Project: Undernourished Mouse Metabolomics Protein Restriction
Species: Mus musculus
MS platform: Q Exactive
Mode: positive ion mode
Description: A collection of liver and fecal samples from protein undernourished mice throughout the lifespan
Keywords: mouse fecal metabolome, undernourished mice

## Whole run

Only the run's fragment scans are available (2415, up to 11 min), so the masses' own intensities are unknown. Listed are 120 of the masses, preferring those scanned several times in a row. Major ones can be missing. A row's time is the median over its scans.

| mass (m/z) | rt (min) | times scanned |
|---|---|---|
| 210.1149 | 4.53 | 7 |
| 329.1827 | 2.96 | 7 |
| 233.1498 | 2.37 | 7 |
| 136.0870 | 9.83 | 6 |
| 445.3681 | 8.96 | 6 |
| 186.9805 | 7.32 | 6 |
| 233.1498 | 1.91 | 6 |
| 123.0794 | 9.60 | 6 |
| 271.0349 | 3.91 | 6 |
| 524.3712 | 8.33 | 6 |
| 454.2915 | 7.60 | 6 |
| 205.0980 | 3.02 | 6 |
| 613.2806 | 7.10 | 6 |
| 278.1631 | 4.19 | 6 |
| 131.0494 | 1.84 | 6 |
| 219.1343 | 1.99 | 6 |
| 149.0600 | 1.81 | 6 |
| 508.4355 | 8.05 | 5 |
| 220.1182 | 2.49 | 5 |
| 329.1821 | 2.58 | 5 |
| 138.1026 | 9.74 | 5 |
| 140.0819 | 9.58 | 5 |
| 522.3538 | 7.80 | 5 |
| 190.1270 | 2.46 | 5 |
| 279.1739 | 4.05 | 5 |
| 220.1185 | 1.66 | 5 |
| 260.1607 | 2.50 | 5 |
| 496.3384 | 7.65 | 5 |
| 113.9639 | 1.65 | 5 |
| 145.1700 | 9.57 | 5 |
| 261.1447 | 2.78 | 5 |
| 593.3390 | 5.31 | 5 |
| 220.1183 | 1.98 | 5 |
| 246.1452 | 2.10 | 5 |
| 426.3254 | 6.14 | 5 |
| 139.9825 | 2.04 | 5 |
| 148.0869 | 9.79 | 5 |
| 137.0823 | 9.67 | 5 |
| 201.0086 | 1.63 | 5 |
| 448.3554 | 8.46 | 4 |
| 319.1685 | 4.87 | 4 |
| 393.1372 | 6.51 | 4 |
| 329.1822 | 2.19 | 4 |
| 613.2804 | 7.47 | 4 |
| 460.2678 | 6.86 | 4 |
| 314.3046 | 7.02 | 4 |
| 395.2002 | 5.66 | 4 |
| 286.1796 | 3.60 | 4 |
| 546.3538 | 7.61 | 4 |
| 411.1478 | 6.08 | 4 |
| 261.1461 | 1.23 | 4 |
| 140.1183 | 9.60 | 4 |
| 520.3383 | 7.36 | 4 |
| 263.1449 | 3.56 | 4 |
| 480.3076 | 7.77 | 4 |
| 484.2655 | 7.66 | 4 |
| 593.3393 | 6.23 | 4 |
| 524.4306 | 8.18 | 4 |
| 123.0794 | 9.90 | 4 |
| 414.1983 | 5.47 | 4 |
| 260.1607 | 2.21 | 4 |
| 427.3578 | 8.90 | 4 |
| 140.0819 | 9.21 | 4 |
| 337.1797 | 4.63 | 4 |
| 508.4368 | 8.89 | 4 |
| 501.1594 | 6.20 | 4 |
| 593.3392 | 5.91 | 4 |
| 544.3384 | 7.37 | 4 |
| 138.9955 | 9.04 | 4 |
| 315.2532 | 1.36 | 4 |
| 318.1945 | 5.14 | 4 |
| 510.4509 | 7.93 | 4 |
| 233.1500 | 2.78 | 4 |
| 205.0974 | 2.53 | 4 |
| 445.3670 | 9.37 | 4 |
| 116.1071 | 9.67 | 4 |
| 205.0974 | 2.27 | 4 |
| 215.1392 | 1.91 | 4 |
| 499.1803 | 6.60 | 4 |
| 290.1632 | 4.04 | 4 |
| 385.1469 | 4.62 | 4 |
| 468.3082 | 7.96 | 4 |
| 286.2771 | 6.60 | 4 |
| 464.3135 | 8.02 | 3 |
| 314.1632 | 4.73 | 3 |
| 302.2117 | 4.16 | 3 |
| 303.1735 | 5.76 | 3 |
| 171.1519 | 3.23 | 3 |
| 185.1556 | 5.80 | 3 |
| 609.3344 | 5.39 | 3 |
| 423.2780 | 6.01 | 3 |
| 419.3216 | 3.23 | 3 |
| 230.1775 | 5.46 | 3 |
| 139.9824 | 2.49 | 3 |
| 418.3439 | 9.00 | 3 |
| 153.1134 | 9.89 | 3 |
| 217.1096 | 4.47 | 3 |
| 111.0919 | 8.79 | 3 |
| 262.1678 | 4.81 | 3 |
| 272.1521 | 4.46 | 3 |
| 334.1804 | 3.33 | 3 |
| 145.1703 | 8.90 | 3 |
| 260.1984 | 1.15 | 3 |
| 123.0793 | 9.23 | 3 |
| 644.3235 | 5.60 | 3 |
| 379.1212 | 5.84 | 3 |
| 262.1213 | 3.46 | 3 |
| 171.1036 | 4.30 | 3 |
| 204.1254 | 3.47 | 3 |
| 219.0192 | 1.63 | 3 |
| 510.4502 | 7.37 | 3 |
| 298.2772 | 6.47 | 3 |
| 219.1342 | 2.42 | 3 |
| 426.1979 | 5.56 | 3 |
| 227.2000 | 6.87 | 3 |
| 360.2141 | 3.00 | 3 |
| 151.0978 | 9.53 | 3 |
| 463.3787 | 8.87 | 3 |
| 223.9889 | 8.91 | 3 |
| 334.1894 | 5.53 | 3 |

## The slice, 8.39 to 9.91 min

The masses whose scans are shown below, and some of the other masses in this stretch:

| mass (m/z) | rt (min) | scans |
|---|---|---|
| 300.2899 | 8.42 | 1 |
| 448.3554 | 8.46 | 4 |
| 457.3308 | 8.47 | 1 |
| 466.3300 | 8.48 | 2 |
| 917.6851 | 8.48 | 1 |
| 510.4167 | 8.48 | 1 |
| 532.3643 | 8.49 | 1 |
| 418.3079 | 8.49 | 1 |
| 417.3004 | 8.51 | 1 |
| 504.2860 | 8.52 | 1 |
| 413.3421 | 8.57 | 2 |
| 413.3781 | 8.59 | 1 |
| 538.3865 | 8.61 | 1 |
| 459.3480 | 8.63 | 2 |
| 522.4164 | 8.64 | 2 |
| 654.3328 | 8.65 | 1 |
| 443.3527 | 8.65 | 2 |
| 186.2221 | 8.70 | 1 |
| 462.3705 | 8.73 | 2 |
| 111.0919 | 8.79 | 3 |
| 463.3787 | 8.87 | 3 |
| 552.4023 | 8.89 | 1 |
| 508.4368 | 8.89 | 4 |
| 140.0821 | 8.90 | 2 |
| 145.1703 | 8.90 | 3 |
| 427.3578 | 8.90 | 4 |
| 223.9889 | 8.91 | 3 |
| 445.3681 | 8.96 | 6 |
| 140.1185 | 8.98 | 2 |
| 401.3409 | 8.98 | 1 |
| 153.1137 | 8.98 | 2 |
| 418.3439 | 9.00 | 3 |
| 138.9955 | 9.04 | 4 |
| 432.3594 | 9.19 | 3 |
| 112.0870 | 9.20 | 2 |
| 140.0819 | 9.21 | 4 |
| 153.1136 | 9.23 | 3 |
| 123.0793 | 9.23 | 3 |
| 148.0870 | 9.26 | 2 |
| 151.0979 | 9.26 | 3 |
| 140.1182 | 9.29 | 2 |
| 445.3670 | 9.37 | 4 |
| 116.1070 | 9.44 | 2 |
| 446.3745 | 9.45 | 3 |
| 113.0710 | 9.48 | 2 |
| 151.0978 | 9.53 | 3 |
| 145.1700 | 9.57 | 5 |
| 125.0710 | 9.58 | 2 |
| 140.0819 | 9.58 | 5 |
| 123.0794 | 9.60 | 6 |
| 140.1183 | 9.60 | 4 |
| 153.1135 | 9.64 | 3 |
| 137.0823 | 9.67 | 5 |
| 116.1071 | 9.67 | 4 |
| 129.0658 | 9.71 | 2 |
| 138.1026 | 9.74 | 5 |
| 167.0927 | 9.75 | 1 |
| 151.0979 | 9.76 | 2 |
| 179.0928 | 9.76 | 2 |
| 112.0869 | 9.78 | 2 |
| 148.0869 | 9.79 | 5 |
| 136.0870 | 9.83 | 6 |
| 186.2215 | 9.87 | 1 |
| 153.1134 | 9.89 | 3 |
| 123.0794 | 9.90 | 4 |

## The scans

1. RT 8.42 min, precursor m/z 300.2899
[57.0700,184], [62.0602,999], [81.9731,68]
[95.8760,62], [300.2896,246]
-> Tentatively Palmitoylethanolamide, CCCCCCCCCCCCCCCC(=O)NCCO or a related isomer (C18H37NO2, [M+H]+). Estimated probability 0.58.
Annotated peaks:
m/z 57.0700 C4H9+
m/z 62.0602 C2H8NO+
m/z 300.2896 C18H38NO2+ precursor

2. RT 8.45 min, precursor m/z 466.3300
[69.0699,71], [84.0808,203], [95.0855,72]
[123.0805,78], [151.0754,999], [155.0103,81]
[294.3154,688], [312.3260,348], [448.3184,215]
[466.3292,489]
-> Tentatively the lipid LPE O-18:1 (C23H48NO6P, [M+H]+). Estimated probability 0.69.
Annotated peaks:
m/z 69.0699 C5H9+
m/z 84.0808 C5H10N+
m/z 95.0855 C7H11+
m/z 123.0805 C8H11O+
m/z 151.0754 C9H11O2+
m/z 155.0103 C3H8O5P+
m/z 294.3154 C20H40N+
m/z 312.3260 C20H42NO+
m/z 448.3184 C23H47NO5P+ (H2O lost)
m/z 466.3292 C23H49NO6P+ precursor

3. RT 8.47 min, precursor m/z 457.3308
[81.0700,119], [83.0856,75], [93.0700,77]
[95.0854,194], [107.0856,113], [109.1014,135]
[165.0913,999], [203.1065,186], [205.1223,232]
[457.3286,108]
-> Ion C29H45O4+, likely [M+H]+ of C29H44O4; structure open. Estimated probability 0.75.
Structure candidates for C29H44O4 [M+H]+, most likely first:
CC(=CCCC(C)=CCCC1(C)CCc2c(C)c(O)c(C)c(C)c2O1)CCC=C(CO)CO 0.15
CC(=CCCC1(C)CCc2c(C)c(O)c(C)c(C)c2O1)CCC=C(C)CCCC(C)C(=O)O (in silico) 0.05
other 0.80
Annotated peaks:
m/z 81.0700 C6H9+
m/z 83.0856 C6H11+
m/z 93.0700 C7H9+
m/z 95.0854 C7H11+
m/z 107.0856 C8H11+
m/z 109.1014 C8H13+
m/z 165.0913 C10H13O2+
m/z 203.1065 C13H15O2+
m/z 205.1223 C13H17O2+
m/z 457.3286 C29H45O4+ precursor

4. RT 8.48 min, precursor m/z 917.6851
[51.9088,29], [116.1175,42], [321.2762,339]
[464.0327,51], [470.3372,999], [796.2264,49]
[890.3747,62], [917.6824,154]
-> Ion formula probably C58H93O8+. This ion alone may not settle the call. Estimated probability 0.69.
Annotated peaks:
m/z 321.2762 C21H37O2+
m/z 917.6824 C58H93O8+ precursor

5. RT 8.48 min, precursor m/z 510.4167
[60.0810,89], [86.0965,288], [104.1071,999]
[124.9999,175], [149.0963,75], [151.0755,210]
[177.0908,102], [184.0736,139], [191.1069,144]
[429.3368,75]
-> Ion formula probably C30H56NO5+. A better scan would help confirm this. Estimated probability 0.72.
Annotated peaks:
m/z 149.0963 C10H13O+
m/z 151.0755 C9H11O2+
m/z 177.0908 C11H13O2+
m/z 191.1069 C12H15O2+
m/z 429.3368 C28H45O3+

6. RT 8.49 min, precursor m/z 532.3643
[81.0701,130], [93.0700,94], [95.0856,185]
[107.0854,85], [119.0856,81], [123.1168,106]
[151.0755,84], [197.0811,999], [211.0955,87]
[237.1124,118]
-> Ion C31H50NO6+, likely [M+NH4]+ of C31H46O6; structure open. Estimated probability 0.79.
Annotated peaks:
m/z 81.0701 C6H9+
m/z 93.0700 C7H9+
m/z 95.0856 C7H11+
m/z 107.0854 C8H11+
m/z 119.0856 C9H11+
m/z 123.1168 C9H15+
m/z 151.0755 C9H11O2+
m/z 197.0811 C10H13O4+
m/z 211.0955 C11H15O4+
m/z 237.1124 C13H17O4+

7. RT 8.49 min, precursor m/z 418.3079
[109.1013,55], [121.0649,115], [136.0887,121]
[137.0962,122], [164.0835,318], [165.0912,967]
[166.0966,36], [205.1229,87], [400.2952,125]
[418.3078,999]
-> Ion formula probably C26H41O4+. What was isolated is the M+1 isotope of that ion. Estimated probability 0.64.

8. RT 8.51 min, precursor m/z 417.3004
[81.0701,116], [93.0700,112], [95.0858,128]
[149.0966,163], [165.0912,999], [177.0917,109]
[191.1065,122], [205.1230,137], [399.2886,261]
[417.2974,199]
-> Ion C26H41O4+, likely [M+H]+ of C26H40O4; structure open. Estimated probability 0.85. Likely class: Prenol lipids.
Structure candidates for C26H40O4 [M+H]+, most likely first:
CC(=CCCCCC(C)C(=O)O)CCCC1(C)CCc2c(C)c(O)c(C)c(C)c2O1 0.08
CC(=CCCC(C)CCCC1(C)CCc2c(C)c(O)c(C)c(C)c2O1)CCC(=O)O (in silico) 0.05
other 0.87
Annotated peaks:
m/z 81.0701 C6H9+
m/z 93.0700 C7H9+
m/z 95.0858 C7H11+
m/z 149.0966 C10H13O+
m/z 165.0912 C10H13O2+
m/z 177.0917 C11H13O2+
m/z 191.1065 C12H15O2+
m/z 205.1230 C13H17O2+
m/z 399.2886 C26H39O3+ (H2O lost)
m/z 417.2974 C26H41O4+ precursor

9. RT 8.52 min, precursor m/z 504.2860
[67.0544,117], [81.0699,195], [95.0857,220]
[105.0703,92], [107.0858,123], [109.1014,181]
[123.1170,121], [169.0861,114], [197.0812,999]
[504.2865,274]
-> Appears at about the same time as scan 2, and together they fit one molecule, C23H48NO6P, as [M+H]+ there and [M+K]+ here. That would make the ion C23H48KNO6P+.
Annotated peaks:
m/z 67.0544 C5H7+
m/z 81.0699 C6H9+
m/z 95.0857 C7H11+
m/z 105.0703 C8H9+
m/z 107.0858 C8H11+
m/z 109.1014 C8H13+
m/z 123.1170 C9H15+
m/z 169.0861 C9H13O3+
m/z 504.2865 C23H48KNO6P+ precursor

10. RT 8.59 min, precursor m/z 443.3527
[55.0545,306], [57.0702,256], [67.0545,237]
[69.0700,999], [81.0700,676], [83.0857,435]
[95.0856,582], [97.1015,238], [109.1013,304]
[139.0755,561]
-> Ion formula C29H47O3+; adduct and structure open. A better scan would help confirm this. Estimated probability 0.96.
Annotated peaks:
m/z 55.0545 C4H7+
m/z 57.0702 C4H9+
m/z 67.0545 C5H7+
m/z 69.0700 C5H9+
m/z 81.0700 C6H9+
m/z 83.0857 C6H11+
m/z 95.0856 C7H11+
m/z 97.1015 C7H13+
m/z 109.1013 C8H13+
m/z 139.0755 C8H11O2+

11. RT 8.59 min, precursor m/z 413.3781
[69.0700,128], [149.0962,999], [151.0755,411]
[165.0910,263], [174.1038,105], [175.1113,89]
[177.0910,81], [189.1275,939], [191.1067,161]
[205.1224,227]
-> Likely alpha-Tocopherol, Cc1c(C)c2c(c(C)c1O)CCC(C)(CCCC(C)CCCC(C)CCCC(C)C)O2 or a close isomer (C29H50O2, [M+H-H2O]+). Estimated probability 0.88.
Annotated peaks:
m/z 69.0700 C5H9+
m/z 149.0962 C10H13O+
m/z 175.1113 C12H15O+
m/z 189.1275 C13H17O+

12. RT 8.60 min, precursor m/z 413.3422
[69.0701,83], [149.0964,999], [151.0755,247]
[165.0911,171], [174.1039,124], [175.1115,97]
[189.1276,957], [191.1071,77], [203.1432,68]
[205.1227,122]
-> Ion formula probably C28H45O2+. A better scan would help confirm this. Estimated probability 0.72.
Structure candidates for C28H44O2 [M+H]+, most likely first:
CC(C)=CCCC(C)CCCC(C)=CCCC1(C)CCc2cc(O)c(C)c(C)c2O1 0.15
CC(=CCCC1(C)CCc2c(C)c(O)cc(C)c2O1)CCC=C(C)CCCC(C)C 0.11
C=CC(C(C)CCC=C(C)CCCC(C)C)C1(C)CCc2c(C)c(O)cc(C)c2O1 0.03
other 0.71
Annotated peaks:
m/z 69.0701 C5H9+
m/z 149.0964 C10H13O+
m/z 151.0755 C9H11O2+
m/z 165.0911 C10H13O2+
m/z 175.1115 C12H15O+
m/z 189.1276 C13H17O+
m/z 191.1071 C12H15O2+
m/z 203.1432 C14H19O+
m/z 205.1227 C13H17O2+

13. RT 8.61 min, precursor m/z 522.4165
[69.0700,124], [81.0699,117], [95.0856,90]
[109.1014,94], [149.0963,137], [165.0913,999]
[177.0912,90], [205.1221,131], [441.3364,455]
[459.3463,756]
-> Ion C31H56NO5+, likely [M+NH4]+ of C31H52O5; structure open. A better scan would help confirm this. Estimated probability 0.83.
Annotated peaks:
m/z 69.0700 C5H9+
m/z 81.0699 C6H9+
m/z 95.0856 C7H11+
m/z 109.1014 C8H13+
m/z 149.0963 C10H13O+
m/z 165.0913 C10H13O2+
m/z 177.0912 C11H13O2+
m/z 205.1221 C13H17O2+
m/z 441.3364 C29H45O3+
m/z 459.3463 C29H47O4+

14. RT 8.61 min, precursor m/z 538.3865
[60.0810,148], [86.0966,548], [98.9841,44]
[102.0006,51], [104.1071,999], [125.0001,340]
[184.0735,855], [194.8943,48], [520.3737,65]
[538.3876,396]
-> Tentatively the lipid LPC 19:0 (C27H56NO7P, [M+H]+). Estimated probability 0.55.
Annotated peaks:
m/z 60.0810 C3H10N+
m/z 86.0966 C5H12N+
m/z 98.9841 H4O4P+
m/z 104.1071 C5H14NO+
m/z 125.0001 C2H6O4P+
m/z 520.3737 C27H55NO6P+ (H2O lost)
m/z 538.3876 C27H57NO7P+ precursor

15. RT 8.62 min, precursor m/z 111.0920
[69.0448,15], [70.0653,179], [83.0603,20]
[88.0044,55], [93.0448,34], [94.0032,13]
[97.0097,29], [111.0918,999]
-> Ion formula C6H11N2+; adduct and structure open. A better scan would help confirm this. Estimated probability 0.98.
Annotated peaks:
m/z 69.0448 C3H5N2+ (C3H6 lost)
m/z 70.0653 C4H8N+ (C2H3N lost)
m/z 83.0603 C4H7N2+ (C2H4 lost)
m/z 111.0918 C6H11N2+ precursor

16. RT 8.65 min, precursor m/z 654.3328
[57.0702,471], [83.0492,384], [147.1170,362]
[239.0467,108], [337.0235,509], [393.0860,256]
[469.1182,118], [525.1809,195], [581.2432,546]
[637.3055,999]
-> Tentatively CC(C)(C)c1ccc(OP2(=O)OCC3(CO2)COP(=O)(Oc2ccc(C(C)(C)C)cc2C(C)(C)C)OC3)c(C(C)(C)C)c1 (C33H50O8P2, [M+NH4]+). Estimated probability 0.51.
Structure candidates for C33H50O8P2 [M+NH4]+, most likely first:
CC(C)(C)c1ccc(OP2(=O)OCC3(CO2)COP(=O)(Oc2ccc(C(C)(C)C)cc2C(C)(C)C)OC3)c(C(C)(C)C)c1 0.51
other 0.49
Annotated peaks:
m/z 57.0702 C4H9+
m/z 83.0492 C5H7O+
m/z 147.1170 C11H15+
m/z 393.0860 C15H23O8P2+
m/z 469.1182 C21H27O8P2+
m/z 525.1809 C25H35O8P2+
m/z 581.2432 C29H43O8P2+ (C4H11N lost)
m/z 637.3055 C33H51O8P2+ (NH3 lost)

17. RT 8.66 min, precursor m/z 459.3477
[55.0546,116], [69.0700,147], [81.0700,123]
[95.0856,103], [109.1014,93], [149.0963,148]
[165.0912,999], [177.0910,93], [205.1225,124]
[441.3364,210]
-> Ion C29H47O4+, likely [M+H]+ of C29H46O4; structure open. Estimated probability 0.73.
Structure candidates for C29H46O4 [M+H]+, most likely first:
CC(=CCCC(C)CCCC(C)CCCC1(C)CCc2c(C)c(O)c(C)c(C)c2O1)C(=O)O (in silico) 0.14
Cc1c(C)c2c(c(C=O)c1O)CCC(C)(C(=O)CCC(C)CCCC(C)CCCC(C)C)O2 0.10
other 0.76
Annotated peaks:
m/z 55.0546 C4H7+
m/z 69.0700 C5H9+
m/z 81.0700 C6H9+
m/z 95.0856 C7H11+
m/z 109.1014 C8H13+
m/z 149.0963 C10H13O+
m/z 165.0912 C10H13O2+
m/z 177.0910 C11H13O2+
m/z 205.1225 C13H17O2+
m/z 441.3364 C29H45O3+ (H2O lost)

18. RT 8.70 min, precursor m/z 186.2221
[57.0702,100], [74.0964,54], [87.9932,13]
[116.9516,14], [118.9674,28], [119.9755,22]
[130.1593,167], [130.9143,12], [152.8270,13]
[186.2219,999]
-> Ion formula C12H28N+; adduct and structure open. A better scan would help confirm this. Estimated probability 0.92.
Annotated peaks:
m/z 57.0702 C4H9+
m/z 74.0964 C4H12N+
m/z 130.1593 C8H20N+ (C4H8 lost)
m/z 186.2219 C12H28N+ precursor

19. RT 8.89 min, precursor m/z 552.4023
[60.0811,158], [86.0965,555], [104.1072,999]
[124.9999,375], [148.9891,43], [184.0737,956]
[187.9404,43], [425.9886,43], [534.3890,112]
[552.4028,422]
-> Ion C28H59NO7P+, likely [M+H]+ of C28H58NO7P; structure open. Estimated probability 0.98.
Annotated peaks:
m/z 60.0811 C3H10N+
m/z 86.0965 C5H12N+
m/z 104.1072 C5H14NO+
m/z 124.9999 C2H6O4P+
m/z 534.3890 C28H57NO6P+ (H2O lost)
m/z 552.4028 C28H59NO7P+ precursor

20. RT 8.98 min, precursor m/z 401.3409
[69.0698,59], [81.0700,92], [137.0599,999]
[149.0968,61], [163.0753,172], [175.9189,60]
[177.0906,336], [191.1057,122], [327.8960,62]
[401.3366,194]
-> Ion formula C27H45O2+; adduct and structure open. A better scan would help confirm this. Estimated probability 0.92.
Structure candidates for C27H44O2 [M+H]+, most likely first:
CC(=CCCC1(C)CCc2cc(O)cc(C)c2O1)CCCC(C)CCCC(C)C 0.28
other 0.72
Annotated peaks:
m/z 69.0698 C5H9+
m/z 81.0700 C6H9+
m/z 137.0599 C8H9O2+
m/z 149.0968 C10H13O+
m/z 163.0753 C10H11O2+
m/z 177.0906 C11H13O2+
m/z 191.1057 C12H15O2+
m/z 401.3366 C27H45O2+ precursor

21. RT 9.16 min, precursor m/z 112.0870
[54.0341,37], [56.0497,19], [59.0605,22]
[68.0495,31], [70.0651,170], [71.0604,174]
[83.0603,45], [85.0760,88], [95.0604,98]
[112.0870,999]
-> Ion formula C5H10N3+; adduct and structure open. A better scan would help confirm this. Estimated probability 0.92.
Annotated peaks:
m/z 54.0341 C3H4N+ (C2H6N2 lost)
m/z 56.0497 C3H6N+ (C2H4N2 lost)
m/z 59.0605 C2H7N2+ (C3H3N lost)
m/z 68.0495 C4H6N+ (CH4N2 lost)
m/z 70.0651 C4H8N+ (CH2N2 lost)
m/z 71.0604 C3H7N2+ (C2H3N lost)
m/z 83.0603 C4H7N2+ (CH3N lost)
m/z 85.0760 C4H9N2+ (HCN lost)
m/z 95.0604 C5H7N2+ (NH3 lost)
m/z 112.0870 C5H10N3+ precursor

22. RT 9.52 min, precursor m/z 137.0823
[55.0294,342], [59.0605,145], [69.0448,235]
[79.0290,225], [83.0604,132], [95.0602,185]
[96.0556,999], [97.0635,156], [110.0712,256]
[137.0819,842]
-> Ion formula C6H9N4+; adduct and structure open. A better scan would help confirm this. Estimated probability 0.91.
Annotated peaks:
m/z 55.0294 C2H3N2+ (C4H6N2 lost)
m/z 59.0605 C2H7N2+ (C4H2N2 lost)
m/z 69.0448 C3H5N2+ (C3H4N2 lost)
m/z 79.0290 C4H3N2+ (C2H6N2 lost)
m/z 83.0604 C4H7N2+ (C2H2N2 lost)
m/z 95.0602 C5H7N2+ (CH2N2 lost)
m/z 96.0556 C4H6N3+ (C2H3N lost)
m/z 110.0712 C5H8N3+ (HCN lost)
m/z 137.0819 C6H9N4+ precursor

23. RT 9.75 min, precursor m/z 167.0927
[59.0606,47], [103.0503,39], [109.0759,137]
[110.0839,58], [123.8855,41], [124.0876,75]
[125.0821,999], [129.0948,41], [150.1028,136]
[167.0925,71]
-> Ion formula probably C7H11N4O+. A better scan would help confirm this. Estimated probability 0.66.
Structure candidates for C7H10N4O [M+H]+, most likely first:
CC(=O)Nc1nc(C)nc(C)n1 (in silico) 0.04
CC(=O)Nc1nnc(C)c(C)n1 (in silico) 0.03
N-[6-(methylamino)pyrimidin-4-yl]acetamide, CNc1cc(NC(C)=O)ncn1 0.03
other 0.90
Annotated peaks:
m/z 59.0606 C2H7N2+
m/z 109.0759 C6H9N2+ (CH2N2O lost)
m/z 124.0876 C6H10N3+ (HNCO lost)
m/z 125.0821 C5H9N4+ (C2H2O lost)
m/z 167.0925 C7H11N4O+ precursor

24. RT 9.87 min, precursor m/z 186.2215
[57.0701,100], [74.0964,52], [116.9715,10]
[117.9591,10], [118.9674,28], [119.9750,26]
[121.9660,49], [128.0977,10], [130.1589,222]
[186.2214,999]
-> Ion formula probably C12H28N+. A better scan would help confirm this. Estimated probability 0.78.
Annotated peaks:
m/z 57.0701 C4H9+
m/z 74.0964 C4H12N+
m/z 130.1589 C8H20N+ (C4H8 lost)
m/z 186.2214 C12H28N+ precursor

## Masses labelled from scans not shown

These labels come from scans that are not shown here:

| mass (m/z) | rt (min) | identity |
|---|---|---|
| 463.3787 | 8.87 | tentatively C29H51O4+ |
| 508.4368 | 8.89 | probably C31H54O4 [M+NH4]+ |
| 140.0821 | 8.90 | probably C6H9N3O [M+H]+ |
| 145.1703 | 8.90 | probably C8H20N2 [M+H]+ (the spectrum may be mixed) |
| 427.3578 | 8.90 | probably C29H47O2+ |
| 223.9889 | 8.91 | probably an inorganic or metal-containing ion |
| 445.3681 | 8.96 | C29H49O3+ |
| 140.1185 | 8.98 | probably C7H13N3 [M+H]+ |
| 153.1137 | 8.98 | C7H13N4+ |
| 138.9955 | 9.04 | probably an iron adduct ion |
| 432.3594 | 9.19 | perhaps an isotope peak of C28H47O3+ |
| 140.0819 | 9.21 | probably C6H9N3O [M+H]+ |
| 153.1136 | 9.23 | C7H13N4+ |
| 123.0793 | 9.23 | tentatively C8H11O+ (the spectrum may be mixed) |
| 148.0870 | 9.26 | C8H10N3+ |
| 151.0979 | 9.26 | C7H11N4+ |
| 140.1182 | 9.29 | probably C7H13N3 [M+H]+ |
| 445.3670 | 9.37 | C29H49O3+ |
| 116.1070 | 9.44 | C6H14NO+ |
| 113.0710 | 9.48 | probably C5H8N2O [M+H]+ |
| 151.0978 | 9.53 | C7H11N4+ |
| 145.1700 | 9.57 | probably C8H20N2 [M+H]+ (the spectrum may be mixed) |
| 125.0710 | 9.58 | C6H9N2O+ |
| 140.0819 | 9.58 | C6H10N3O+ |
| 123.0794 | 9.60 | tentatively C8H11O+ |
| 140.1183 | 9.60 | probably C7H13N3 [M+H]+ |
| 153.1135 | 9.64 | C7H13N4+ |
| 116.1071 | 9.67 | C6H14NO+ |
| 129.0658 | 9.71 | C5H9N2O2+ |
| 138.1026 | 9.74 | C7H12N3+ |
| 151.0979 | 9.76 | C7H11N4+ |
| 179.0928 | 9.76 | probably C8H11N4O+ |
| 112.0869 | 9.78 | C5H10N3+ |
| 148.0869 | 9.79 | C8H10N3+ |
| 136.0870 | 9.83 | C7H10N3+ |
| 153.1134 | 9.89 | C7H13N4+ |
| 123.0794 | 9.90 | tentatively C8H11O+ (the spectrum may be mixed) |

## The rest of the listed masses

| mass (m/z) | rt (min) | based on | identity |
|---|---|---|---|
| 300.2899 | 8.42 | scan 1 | tentatively Palmitoylethanolamide or an isomer, C18H37NO2 [M+H]+ |
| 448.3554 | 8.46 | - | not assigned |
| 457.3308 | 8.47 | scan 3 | probably C29H44O4 [M+H]+ |
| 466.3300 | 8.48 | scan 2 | tentatively LPE O-18:1, C23H48NO6P [M+H]+ |
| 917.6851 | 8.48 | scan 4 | tentatively C58H93O8+ |
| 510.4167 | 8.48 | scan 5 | tentatively C30H56NO5+ |
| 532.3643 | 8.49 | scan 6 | probably C31H46O6 [M+NH4]+ |
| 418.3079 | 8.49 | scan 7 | perhaps an isotope peak of C26H41O4+ |
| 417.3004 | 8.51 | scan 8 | probably C26H40O4 [M+H]+ |
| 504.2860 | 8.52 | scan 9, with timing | probably [M+K]+ of the molecule that gives 466.3300 (tentatively LPE O-18:1) |
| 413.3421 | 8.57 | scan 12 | tentatively C28H45O2+ |
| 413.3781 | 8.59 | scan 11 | likely alpha-Tocopherol or an isomer, C29H50O2 [M+H-H2O]+ |
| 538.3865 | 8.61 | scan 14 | tentatively LPC 19:0, C27H56NO7P [M+H]+ |
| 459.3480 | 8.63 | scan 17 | probably C29H46O4 [M+H]+ |
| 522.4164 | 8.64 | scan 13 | probably C31H52O5 [M+NH4]+ |
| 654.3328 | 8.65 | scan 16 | tentatively CC(C)(C)c1ccc(OP2(=O)OCC3(CO2)COP(=O)(Oc2ccc(C(C)(C)C)cc2C(C)(C)C)OC3)c(C(C)(C)C)c1, C33H50O8P2 [M+NH4]+, usually a lab contaminant |
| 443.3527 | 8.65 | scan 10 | probably C29H47O3+ |
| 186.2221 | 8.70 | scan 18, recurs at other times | probably C12H28N+ (perhaps background, or a peak's tail) |
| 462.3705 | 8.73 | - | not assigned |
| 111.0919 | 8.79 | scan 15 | probably C6H11N2+ |
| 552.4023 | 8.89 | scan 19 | probably C28H58NO7P [M+H]+ |
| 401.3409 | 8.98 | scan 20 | probably C27H45O2+ |
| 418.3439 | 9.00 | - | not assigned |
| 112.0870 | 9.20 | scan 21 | probably C5H10N3+ |
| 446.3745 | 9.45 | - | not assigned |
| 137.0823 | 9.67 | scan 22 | probably C6H9N4+ |
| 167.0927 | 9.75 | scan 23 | tentatively C7H11N4O+ |
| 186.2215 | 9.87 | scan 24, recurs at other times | tentatively C12H28N+ (perhaps background, or a peak's tail) |

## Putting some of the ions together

- At 8.48 min, 2 masses probably come from one molecule, tentatively LPE O-18:1 (C23H48NO6P): 466.3300 [M+H]+ and 504.2860 [M+K]+.